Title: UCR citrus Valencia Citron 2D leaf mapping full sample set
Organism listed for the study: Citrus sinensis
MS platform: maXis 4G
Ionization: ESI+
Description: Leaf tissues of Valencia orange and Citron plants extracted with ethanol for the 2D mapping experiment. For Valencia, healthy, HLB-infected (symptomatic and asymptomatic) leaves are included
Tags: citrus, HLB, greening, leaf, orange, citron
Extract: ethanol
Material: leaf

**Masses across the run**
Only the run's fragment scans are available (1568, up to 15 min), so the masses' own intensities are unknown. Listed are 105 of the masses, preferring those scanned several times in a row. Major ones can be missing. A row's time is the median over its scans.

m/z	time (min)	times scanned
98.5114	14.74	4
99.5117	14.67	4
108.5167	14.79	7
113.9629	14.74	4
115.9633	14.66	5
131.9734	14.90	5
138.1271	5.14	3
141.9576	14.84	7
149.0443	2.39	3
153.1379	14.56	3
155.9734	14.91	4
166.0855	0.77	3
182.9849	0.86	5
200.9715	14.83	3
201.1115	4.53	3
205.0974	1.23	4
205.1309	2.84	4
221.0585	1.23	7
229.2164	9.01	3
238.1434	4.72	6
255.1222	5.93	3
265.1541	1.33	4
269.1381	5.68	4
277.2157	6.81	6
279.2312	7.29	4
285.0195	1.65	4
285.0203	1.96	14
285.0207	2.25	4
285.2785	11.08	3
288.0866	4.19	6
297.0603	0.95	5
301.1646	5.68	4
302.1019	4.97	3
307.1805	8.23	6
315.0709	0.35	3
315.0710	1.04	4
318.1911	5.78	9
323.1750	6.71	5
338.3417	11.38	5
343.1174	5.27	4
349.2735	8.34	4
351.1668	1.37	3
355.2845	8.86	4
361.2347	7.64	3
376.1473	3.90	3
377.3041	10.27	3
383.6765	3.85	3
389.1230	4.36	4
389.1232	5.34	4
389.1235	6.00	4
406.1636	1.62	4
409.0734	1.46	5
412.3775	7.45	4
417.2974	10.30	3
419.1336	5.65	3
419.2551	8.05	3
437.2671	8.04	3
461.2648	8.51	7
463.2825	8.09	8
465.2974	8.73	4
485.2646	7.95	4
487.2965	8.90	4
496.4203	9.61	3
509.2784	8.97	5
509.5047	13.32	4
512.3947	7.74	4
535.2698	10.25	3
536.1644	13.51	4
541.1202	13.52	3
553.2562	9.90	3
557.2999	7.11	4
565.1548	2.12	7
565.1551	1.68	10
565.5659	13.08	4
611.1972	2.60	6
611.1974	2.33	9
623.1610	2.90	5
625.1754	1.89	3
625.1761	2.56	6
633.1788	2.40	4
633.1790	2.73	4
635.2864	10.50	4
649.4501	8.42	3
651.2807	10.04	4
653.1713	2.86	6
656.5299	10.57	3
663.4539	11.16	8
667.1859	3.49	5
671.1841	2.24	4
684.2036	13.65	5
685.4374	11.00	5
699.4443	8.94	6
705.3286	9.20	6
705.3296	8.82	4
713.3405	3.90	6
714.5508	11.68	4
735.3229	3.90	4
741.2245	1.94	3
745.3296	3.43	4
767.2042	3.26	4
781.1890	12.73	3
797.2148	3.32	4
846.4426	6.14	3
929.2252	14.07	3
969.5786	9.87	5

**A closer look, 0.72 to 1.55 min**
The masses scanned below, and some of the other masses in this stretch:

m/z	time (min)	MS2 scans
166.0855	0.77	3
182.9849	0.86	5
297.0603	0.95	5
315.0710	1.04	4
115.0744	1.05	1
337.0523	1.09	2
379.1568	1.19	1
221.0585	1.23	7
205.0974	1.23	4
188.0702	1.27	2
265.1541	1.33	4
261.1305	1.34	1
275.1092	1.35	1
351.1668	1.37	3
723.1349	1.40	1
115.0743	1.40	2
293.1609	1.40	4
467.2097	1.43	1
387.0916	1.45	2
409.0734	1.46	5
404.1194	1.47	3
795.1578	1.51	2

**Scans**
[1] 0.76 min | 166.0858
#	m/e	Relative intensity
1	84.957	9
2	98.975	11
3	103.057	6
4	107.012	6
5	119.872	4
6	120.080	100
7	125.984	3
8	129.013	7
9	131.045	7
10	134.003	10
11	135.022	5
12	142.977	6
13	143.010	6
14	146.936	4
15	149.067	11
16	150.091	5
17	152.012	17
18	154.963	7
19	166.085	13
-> Composition C9H12NO2+; not identified further. Confidence 1.00.
Peaks:
- 120.080 C8H10N+ loss of CH2O2
- 166.085 C9H12NO2+ (precursor)
Structure candidates, most likely first:
- Cinnamic acid, O=C(O)C=Cc1ccccc1 as [M+NH4]+, p=0.22
- Phenylalanine, NC(Cc1ccccc1)C(=O)O as [M+H]+, p=0.08
- something else, p=0.70

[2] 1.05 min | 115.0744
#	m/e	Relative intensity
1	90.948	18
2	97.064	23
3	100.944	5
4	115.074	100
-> Ion C6H11O2+, likely [M+H]+ of C6H10O2; structure open. Confidence 0.96.
Peaks:
- 97.064 C6H9O+ loss of H2O
- 115.074 C6H11O2+ (precursor)
Structure candidates for C6H10O2 [M+H]+, most likely first:
- Caprolactone, O=C1CCCCCO1, p=0.31
- 5-Hexanolide, CC1CCCC(=O)O1, p=0.04
- Hexane-2,5-dione, CC(=O)CCC(C)=O, p=0.04
- Gamma-Caprolactone, CCC1CCC(=O)O1, p=0.03
- something else, p=0.58

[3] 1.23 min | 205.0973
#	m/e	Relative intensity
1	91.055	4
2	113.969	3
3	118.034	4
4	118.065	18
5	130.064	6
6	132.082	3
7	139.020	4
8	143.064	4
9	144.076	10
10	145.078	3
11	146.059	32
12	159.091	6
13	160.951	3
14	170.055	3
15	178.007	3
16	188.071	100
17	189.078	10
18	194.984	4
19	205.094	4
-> Level 3: C11H12N2O2 | [M+H]+ | Tryptophan or isomer | NC(Cc1c[nH]c2ccccc12)C(=O)O Alternative with the same formula: O=C(O)CNCc1c[nH]c2ccccc12. (Organoheterocyclic compounds / Indoles and derivatives).
Peaks:
- 118.065 C8H8N+ loss of C3H5NO2
- 130.064 C9H8N+ loss of C2H5NO2
- 132.082 C9H10N+ loss of C2H3NO2
- 146.059 C9H8NO+ loss of C2H5NO
- 159.091 C10H11N2+ loss of CH2O2
- 188.071 C11H10NO2+ loss of NH3
- 205.094 C11H13N2O2+ (precursor)

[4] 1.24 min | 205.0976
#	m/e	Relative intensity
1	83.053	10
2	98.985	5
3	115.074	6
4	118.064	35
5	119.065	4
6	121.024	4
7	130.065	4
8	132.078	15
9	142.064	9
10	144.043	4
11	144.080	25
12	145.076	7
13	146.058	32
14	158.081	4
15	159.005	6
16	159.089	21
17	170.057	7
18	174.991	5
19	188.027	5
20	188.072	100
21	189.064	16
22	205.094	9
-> Composition C11H13N2O2+; not identified further. This scan alone may not settle the call.

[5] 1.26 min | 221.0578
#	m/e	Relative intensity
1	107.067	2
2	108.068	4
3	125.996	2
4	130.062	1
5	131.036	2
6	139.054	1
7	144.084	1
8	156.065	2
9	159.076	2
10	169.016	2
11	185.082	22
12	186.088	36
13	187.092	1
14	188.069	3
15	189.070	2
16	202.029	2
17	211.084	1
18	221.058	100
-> Ion C10H10ClN4+, likely [M+H]+ of C10H9ClN4; structure open. This scan alone may not settle the call. Confidence 0.90.
Peaks:
- 185.082 C10H9N4+ loss of HCl
- 221.058 C10H10ClN4+ (precursor)
Structure candidates for C10H9ClN4 [M+H]+, most likely first:
- 4-N-(6-chloropyridazin-3-yl)benzene-1,4-diamine, Nc1ccc(Nc2ccc(Cl)nn2)cc1, p=0.26
- 4-N-(5-chloropyrimidin-2-yl)benzene-1,4-diamine, Nc1ccc(Nc2ncc(Cl)cn2)cc1, p=0.04
- Nc1ccc(Nc2nccc(Cl)n2)cc1 (in silico), p=0.03
- something else, p=0.67

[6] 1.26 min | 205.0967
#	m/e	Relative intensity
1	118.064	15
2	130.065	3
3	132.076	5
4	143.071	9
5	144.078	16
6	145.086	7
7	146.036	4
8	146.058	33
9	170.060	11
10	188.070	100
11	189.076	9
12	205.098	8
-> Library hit: Tryptophan; C11H12N2O2; [M+H]+; NC(Cc1c[nH]c2ccccc12)C(=O)O. Could also be O=C(O)CNCc1c[nH]c2ccccc12. (Organoheterocyclic compounds > Indoles and derivatives).
Peaks:
- 118.064 C8H8N+ loss of C3H5NO2
- 130.065 C9H8N+ loss of C2H5NO2
- 170.060 C11H8NO+ loss of H2O + NH3
- 188.070 C11H10NO2+ loss of NH3
- 205.098 C11H13N2O2+ (precursor)

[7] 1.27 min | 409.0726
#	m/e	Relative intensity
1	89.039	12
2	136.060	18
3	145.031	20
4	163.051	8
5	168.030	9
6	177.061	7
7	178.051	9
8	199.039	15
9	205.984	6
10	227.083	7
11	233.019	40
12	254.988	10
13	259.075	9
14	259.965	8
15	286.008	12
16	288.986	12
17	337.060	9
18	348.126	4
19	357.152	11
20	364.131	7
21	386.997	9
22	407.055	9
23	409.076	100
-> Ion formula probably C16H18NaO11+. This scan alone may not settle the call.

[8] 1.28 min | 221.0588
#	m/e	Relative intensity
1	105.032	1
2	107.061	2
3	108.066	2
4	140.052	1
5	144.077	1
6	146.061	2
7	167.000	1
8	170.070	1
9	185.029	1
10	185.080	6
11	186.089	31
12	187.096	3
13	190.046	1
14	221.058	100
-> Ion C10H10ClN4+, likely [M+H]+ of C10H9ClN4; structure open. This scan alone may not settle the call. Confidence 0.92.
Peaks:
- 107.061 C6H7N2+ loss of C4H3ClN2
- 221.058 C10H10ClN4+ (precursor)

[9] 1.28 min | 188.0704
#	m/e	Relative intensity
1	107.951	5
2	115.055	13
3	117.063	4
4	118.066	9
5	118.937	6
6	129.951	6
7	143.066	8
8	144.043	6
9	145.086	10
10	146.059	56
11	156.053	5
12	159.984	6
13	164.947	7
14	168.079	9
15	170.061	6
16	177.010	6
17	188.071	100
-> Comes out with scan 6, and together they fit one molecule, C11H12N2O2, as [M+H]+ there and [M+H-NH3]+ here. That would make the ion C11H10NO2+.
Peaks:
- 115.055 C9H7+ loss of C2H3NO2
- 118.066 C8H8N+ loss of C3H2O2
- 144.043 C9H6NO+ loss of C2H4O
- 146.059 C9H8NO+ loss of C2H2O
- 170.061 C11H8NO+ loss of H2O
- 188.071 C11H10NO2+ (precursor)

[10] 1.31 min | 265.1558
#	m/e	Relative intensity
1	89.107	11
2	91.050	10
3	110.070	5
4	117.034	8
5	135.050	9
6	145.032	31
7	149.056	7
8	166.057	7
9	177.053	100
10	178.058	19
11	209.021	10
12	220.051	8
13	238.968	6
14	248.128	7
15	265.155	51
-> Tentatively Feruloylputrescine, COc1cc(C=CC(=O)NCCCCN)ccc1O or a related isomer (C14H20N2O3, [M+H]+). This scan alone may not settle the call. Confidence 0.68.
Peaks:
- 89.107 C4H13N2+ loss of C10H8O3
- 91.050 C2H7N2O2+ loss of C12H14O
- 117.034 C8H5O+ loss of C6H16N2O2
- 177.053 C10H9O3+ loss of C4H12N2
- 248.128 C14H18NO3+ loss of NH3
- 265.155 C14H21N2O3+ (precursor)
Structure candidates for C14H20N2O3 [M+H]+, most likely first:
- Feruloylputrescine, COc1cc(C=CC(=O)NCCCCN)ccc1O, p=0.35
- COc1ccc(C=CC(=O)NCCCCN)cc1O, p=0.20
- something else, p=0.45

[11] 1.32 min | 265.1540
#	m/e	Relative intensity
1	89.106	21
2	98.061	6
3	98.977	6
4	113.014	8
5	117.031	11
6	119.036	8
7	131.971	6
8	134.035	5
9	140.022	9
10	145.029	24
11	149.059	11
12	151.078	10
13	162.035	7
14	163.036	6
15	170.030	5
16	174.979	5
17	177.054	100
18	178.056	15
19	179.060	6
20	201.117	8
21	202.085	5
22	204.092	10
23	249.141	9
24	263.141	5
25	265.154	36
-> Tentatively Feruloylputrescine, COc1cc(C=CC(=O)NCCCCN)ccc1O (C14H20N2O3, [M+H]+). Confidence 0.68. Likely class: Cinnamic acids and derivatives.
Peaks:
- 89.106 C4H13N2+ loss of C10H8O3
- 145.029 C9H5O2+
- 149.059 C9H9O2+ loss of C5H12N2O
- 177.054 C10H9O3+ loss of C4H12N2
- 202.085 C12H12NO2+
- 265.154 C14H21N2O3+ (precursor)
Structure candidates for C14H20N2O3 [M+H]+, most likely first:
- Feruloylputrescine, COc1cc(C=CC(=O)NCCCCN)ccc1O, p=0.68
- COc1ccc(C=CC(=O)NCCCCN)cc1O, p=0.17
- 3-(4-butan-2-yloxy-3-methoxyphenyl)prop-2-enehydrazide, CCC(C)Oc1ccc(C=CC(=O)NN)cc1OC, p=0.07
- something else, p=0.08

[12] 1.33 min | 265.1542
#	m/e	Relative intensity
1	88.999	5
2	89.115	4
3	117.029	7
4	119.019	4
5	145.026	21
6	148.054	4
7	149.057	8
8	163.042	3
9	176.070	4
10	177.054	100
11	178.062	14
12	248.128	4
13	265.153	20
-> Tentatively Feruloylputrescine, COc1cc(C=CC(=O)NCCCCN)ccc1O or a related isomer (C14H20N2O3, [M+H]+). This scan alone may not settle the call. Confidence 0.69.
Peaks:
- 117.029 C3H5N2O3+ loss of C11H16
- 177.054 C10H9O3+ loss of C4H12N2
- 248.128 C14H18NO3+ loss of NH3
- 265.153 C14H21N2O3+ (precursor)
Structure candidates for C14H20N2O3 [M+H]+, most likely first:
- Feruloylputrescine, COc1cc(C=CC(=O)NCCCCN)ccc1O, p=0.42
- COc1ccc(C=CC(=O)NCCCCN)cc1O, p=0.12
- something else, p=0.46

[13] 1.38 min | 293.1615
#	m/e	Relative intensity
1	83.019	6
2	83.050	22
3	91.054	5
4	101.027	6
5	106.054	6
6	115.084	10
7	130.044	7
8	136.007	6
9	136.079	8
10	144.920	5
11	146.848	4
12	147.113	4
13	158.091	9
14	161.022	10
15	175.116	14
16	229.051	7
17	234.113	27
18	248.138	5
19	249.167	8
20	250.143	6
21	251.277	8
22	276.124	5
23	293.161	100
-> Composition C14H21N4O3+; not identified further. This scan alone may not settle the call.

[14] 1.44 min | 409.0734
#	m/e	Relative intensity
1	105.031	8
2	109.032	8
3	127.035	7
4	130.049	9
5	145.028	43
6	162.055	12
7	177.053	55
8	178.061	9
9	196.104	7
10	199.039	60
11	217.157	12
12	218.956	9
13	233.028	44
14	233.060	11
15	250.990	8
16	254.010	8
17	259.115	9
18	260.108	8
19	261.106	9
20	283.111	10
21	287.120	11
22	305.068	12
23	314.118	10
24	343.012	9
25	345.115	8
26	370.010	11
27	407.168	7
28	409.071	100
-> [M+Na]+ of C16H18O11, probably O-Feruloylgalactaric acid, COc1cc(C=CC(=O)OC(C(=O)O)C(O)C(O)C(O)C(=O)O)ccc1O. Confidence 0.80. Likely class: Organooxygen compounds. This scan alone may not settle the call.
Peaks:
- 105.031 C5H6NaO+
- 127.035 C4H8NaO3+
- 145.028 C9H5O2+
- 177.053 C8H10NaO3+
- 199.039 C12H7O3+
- 409.071 C16H18NaO11+ (precursor)
Structure candidates for C16H18O11 [M+Na]+, most likely first:
- O-Feruloylgalactaric acid, COc1cc(C=CC(=O)OC(C(=O)O)C(O)C(O)C(O)C(=O)O)ccc1O, p=0.80
- something else, p=0.20

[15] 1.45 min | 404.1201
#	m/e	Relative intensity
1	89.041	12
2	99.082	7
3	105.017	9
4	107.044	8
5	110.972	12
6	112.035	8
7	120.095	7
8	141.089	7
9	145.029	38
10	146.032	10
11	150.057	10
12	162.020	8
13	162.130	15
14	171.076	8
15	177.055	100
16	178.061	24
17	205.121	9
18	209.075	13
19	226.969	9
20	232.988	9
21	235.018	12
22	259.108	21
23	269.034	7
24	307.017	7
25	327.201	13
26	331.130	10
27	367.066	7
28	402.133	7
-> Elutes with scan 14, and the two masses fit one molecule, C16H18O11, as [M+Na]+ there and [M+NH4]+ here. Tentatively O-Feruloylgalactaric acid, COc1cc(C=CC(=O)OC(C(=O)O)C(O)C(O)C(O)C(=O)O)ccc1O (C16H18O11, [M+NH4]+). This ion alone may not settle the call. Confidence 0.67.
Peaks:
- 105.017 C3H5O4+
- 141.089 C8H13O2+
- 145.029 C9H5O2+
- 177.055 C10H9O3+
- 205.121 C13H17O2+ loss of C3H5NO9

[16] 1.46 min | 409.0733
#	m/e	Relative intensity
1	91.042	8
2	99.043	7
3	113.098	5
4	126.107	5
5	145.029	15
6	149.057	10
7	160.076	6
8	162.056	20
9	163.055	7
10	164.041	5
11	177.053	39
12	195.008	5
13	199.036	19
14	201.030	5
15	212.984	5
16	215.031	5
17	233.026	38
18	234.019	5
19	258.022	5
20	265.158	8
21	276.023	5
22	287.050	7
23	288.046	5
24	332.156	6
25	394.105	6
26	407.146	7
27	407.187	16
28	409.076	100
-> Ion formula probably C16H18NaO11+. Confidence 0.81.
Peaks:
- 99.043 C5H7O2+
- 145.029 C9H5O2+
- 149.057 C7H10NaO2+
- 177.053 C10H9O3+
- 199.036 C10H8NaO3+
- 215.031 C10H8NaO4+ loss of C6H10O7
- 233.026 C6H10NaO8+ loss of C10H8O3
- 287.050 C13H12NaO6+ loss of C3H6O5
- 409.076 C16H18NaO11+ (precursor)
Structure candidates for C16H18O11 [M+Na]+, most likely first:
- O-Feruloylgalactaric acid, COc1cc(C=CC(=O)OC(C(=O)O)C(O)C(O)C(O)C(=O)O)ccc1O, p=0.20
- something else, p=0.80

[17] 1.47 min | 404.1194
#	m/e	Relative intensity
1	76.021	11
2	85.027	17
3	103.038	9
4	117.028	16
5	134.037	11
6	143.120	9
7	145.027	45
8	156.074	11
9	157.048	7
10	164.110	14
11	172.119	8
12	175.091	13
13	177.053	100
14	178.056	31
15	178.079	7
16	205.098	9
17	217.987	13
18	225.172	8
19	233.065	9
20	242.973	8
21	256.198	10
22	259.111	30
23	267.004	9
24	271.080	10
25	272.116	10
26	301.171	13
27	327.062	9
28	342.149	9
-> Comes out with scan 14, and together they fit one molecule, C16H18O11, as [M+Na]+ there and [M+NH4]+ here. So this ion is probably C16H22NO11+.

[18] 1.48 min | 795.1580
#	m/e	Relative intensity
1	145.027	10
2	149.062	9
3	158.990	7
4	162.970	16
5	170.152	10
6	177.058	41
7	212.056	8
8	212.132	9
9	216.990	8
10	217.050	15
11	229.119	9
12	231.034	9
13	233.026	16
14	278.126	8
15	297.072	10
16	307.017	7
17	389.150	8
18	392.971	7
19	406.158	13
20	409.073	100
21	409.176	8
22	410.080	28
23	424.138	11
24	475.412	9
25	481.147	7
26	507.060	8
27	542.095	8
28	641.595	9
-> Comes out with scan 14, and the two masses fit one molecule, C16H18O11, as [M+Na]+ there and [2M+Na]+ here. [2M+Na]+ of C16H18O11, probably O-Feruloylgalactaric acid, COc1cc(C=CC(=O)OC(C(=O)O)C(O)C(O)C(O)C(=O)O)ccc1O. This ion alone may not settle the call. Confidence 0.75.
Peaks:
- 145.027 C9H5O2+
- 158.990 C3H4NaO6+
- 217.050 C12H9O4+
- 229.119 C13H18NaO2+
- 233.026 C6H10NaO8+

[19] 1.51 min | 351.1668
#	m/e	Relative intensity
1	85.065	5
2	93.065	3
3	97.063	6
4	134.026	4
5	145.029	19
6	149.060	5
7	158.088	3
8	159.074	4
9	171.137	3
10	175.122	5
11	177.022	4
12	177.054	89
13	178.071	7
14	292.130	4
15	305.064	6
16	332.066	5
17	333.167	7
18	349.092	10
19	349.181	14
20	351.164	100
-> Ion C16H23N4O5+, likely [M+H]+ of C16H22N4O5; structure open. Confidence 0.80.
Peaks:
- 85.065 C5H9O+
- 97.063 C6H9O+
- 145.029 C9H5O2+
- 149.060 C9H9O2+
- 175.122 C11H15N2+ loss of C5H8N2O5
- 177.054 C10H9O3+ loss of C6H14N4O2
- 178.071 C6H12NO5+ loss of C10H11N3
- 351.164 C16H23N4O5+ (precursor)
Structure candidates for C16H22N4O5 [M+H]+, most likely first:
- COc1cc(C=CC(=O)NC(CCCNC(=N)N)C(=O)O)ccc1O (in silico), p=0.19
- something else, p=0.81

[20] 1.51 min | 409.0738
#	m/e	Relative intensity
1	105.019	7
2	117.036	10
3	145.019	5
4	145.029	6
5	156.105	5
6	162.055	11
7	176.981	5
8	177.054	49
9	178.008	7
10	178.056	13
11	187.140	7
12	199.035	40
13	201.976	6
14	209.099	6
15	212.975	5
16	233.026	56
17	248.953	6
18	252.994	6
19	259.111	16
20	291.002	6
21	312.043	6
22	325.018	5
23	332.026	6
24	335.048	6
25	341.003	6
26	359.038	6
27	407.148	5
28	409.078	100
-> Ranked ion formulas (unconfirmed): C14H21N2O8S2+ 0.24.

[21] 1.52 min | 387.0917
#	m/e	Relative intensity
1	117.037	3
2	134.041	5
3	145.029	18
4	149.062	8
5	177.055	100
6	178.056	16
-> Elutes with scan 14, and the two masses fit one molecule, C16H18O11, as [M+Na]+ there and [M+H]+ here. [M+H]+ of C16H18O11, probably O-Feruloylgalactaric acid, COc1cc(C=CC(=O)OC(C(=O)O)C(O)C(O)C(O)C(=O)O)ccc1O. Confidence 0.78. Likely class: Organooxygen compounds. This ion alone may not settle the call.
Peaks:
- 145.029 C9H5O2+
- 177.055 C10H9O3+ feruloyl acylium

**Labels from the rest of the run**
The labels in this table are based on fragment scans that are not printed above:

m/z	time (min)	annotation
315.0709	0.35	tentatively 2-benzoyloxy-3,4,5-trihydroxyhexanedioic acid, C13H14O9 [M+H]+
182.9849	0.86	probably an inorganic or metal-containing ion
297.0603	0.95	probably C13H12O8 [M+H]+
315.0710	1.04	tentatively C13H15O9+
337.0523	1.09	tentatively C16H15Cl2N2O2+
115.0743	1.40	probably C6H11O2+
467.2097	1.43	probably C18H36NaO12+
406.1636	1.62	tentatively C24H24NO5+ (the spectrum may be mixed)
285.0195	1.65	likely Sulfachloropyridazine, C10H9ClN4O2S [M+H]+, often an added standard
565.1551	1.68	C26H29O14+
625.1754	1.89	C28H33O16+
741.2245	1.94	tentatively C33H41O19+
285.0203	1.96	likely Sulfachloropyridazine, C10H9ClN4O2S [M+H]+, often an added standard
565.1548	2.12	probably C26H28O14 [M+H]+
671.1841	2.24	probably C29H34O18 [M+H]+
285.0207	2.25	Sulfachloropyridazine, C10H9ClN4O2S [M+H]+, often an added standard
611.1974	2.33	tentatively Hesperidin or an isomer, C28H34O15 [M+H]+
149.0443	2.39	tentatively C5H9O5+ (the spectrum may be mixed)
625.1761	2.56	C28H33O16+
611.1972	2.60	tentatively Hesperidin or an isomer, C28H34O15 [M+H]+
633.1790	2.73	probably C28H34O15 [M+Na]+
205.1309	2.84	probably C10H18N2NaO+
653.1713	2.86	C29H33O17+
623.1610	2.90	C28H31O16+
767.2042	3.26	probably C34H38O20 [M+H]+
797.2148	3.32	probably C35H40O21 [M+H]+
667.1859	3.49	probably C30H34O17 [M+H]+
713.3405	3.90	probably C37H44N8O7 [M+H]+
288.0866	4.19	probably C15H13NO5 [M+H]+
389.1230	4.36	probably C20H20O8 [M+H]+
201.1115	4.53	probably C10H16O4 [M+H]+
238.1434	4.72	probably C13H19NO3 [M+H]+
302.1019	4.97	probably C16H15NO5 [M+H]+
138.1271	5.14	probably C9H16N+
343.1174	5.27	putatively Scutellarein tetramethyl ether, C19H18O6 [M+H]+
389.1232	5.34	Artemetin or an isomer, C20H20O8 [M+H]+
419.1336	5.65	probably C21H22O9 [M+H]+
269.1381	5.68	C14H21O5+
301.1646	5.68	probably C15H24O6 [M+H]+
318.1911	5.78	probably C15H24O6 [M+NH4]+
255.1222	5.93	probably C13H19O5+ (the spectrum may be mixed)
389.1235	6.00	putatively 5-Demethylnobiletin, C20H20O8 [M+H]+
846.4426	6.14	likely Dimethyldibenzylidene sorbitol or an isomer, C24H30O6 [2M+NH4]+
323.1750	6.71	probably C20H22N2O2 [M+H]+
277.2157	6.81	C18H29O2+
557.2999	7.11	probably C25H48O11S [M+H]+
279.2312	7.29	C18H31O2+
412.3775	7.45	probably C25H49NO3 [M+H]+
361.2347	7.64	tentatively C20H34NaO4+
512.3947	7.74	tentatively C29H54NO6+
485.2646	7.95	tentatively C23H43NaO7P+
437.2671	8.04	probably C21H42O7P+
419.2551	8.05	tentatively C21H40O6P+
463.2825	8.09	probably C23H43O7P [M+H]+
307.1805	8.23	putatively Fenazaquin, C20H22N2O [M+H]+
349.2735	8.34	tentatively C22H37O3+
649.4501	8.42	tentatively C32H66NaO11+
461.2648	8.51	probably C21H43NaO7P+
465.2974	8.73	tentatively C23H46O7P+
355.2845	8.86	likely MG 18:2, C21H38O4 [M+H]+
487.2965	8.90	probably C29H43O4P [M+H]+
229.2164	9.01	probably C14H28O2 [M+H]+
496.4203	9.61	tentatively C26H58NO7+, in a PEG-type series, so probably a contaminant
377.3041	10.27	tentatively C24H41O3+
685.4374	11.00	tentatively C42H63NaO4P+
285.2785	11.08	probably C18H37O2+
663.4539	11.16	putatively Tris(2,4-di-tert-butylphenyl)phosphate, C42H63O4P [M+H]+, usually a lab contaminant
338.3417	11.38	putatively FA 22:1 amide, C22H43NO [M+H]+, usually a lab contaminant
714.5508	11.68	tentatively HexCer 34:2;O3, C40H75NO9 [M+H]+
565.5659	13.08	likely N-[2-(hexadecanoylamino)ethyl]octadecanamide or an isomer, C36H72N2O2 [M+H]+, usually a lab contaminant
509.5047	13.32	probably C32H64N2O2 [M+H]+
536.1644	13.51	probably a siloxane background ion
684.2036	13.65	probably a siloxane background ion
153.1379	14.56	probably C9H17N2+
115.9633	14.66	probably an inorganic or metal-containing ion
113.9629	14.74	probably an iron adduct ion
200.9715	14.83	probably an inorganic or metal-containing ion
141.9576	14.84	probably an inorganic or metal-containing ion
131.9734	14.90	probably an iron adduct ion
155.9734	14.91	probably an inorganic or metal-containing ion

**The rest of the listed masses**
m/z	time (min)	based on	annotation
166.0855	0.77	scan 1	C9H12NO2+
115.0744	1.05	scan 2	probably C6H10O2 [M+H]+
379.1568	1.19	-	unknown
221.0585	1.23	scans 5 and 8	probably C10H9ClN4 [M+H]+
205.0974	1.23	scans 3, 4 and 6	putatively Tryptophan or an isomer, C11H12N2O2 [M+H]+
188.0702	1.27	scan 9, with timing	probably [M+H-NH3]+ of the molecule that gives 205.0974 (putatively Tryptophan or an isomer)
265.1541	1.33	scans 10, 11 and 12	tentatively Feruloylputrescine or an isomer, C14H20N2O3 [M+H]+
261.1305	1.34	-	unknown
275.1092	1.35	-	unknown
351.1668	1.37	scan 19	probably C16H22N4O5 [M+H]+
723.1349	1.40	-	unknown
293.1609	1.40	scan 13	probably C14H21N4O3+
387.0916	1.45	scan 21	likely O-Feruloylgalactaric acid, C16H18O11 [M+H]+
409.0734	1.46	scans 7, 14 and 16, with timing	probably [M+Na]+ of the molecule that gives 387.0916 (likely O-Feruloylgalactaric acid)
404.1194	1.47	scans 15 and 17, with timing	probably [M+NH4]+ of the molecule that gives 387.0916 (likely O-Feruloylgalactaric acid)
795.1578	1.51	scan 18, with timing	probably [2M+Na]+ of the molecule that gives 387.0916 (likely O-Feruloylgalactaric acid)
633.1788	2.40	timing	probably [M+Na]+ of the molecule that gives 611.1974 (tentatively Hesperidin or an isomer)
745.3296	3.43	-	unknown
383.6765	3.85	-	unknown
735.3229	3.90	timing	probably [M+Na]+ of the molecule that gives 713.3405 (C37H44N8O7)
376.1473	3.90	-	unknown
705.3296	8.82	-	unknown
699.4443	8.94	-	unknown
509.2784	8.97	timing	probably [M+Na]+ of the molecule that gives 487.2965 (C29H43O4P)
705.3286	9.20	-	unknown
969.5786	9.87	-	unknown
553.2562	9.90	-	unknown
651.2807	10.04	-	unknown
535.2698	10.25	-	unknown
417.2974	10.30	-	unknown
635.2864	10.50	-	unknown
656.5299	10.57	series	likely a PEG-type polymer or detergent, one of a series with steps of C2H4O
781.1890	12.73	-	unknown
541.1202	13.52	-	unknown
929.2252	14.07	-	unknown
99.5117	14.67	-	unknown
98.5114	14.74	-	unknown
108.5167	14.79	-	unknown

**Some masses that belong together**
- At 1.23 min, 2 masses probably come from one molecule, putatively Tryptophan or an isomer (C11H12N2O2): 205.0974 [M+H]+ and 188.0702 [M+H-NH3]+.
- At 1.45 min, 4 masses probably come from one molecule, likely O-Feruloylgalactaric acid (C16H18O11): 387.0916 [M+H]+, 409.0734 [M+Na]+, 404.1194 [M+NH4]+ and 795.1578 [2M+Na]+.
- At 2.33 min, 2 masses probably come from one molecule, tentatively Hesperidin or an isomer (C28H34O15): 611.1974 [M+H]+ and 633.1788 [M+Na]+.
- At 3.90 min, 2 masses probably come from one molecule, C37H44N8O7: 713.3405 [M+H]+ and 735.3229 [M+Na]+.
- At 8.90 min, 2 masses probably come from one molecule, C29H43O4P: 487.2965 [M+H]+ and 509.2784 [M+Na]+.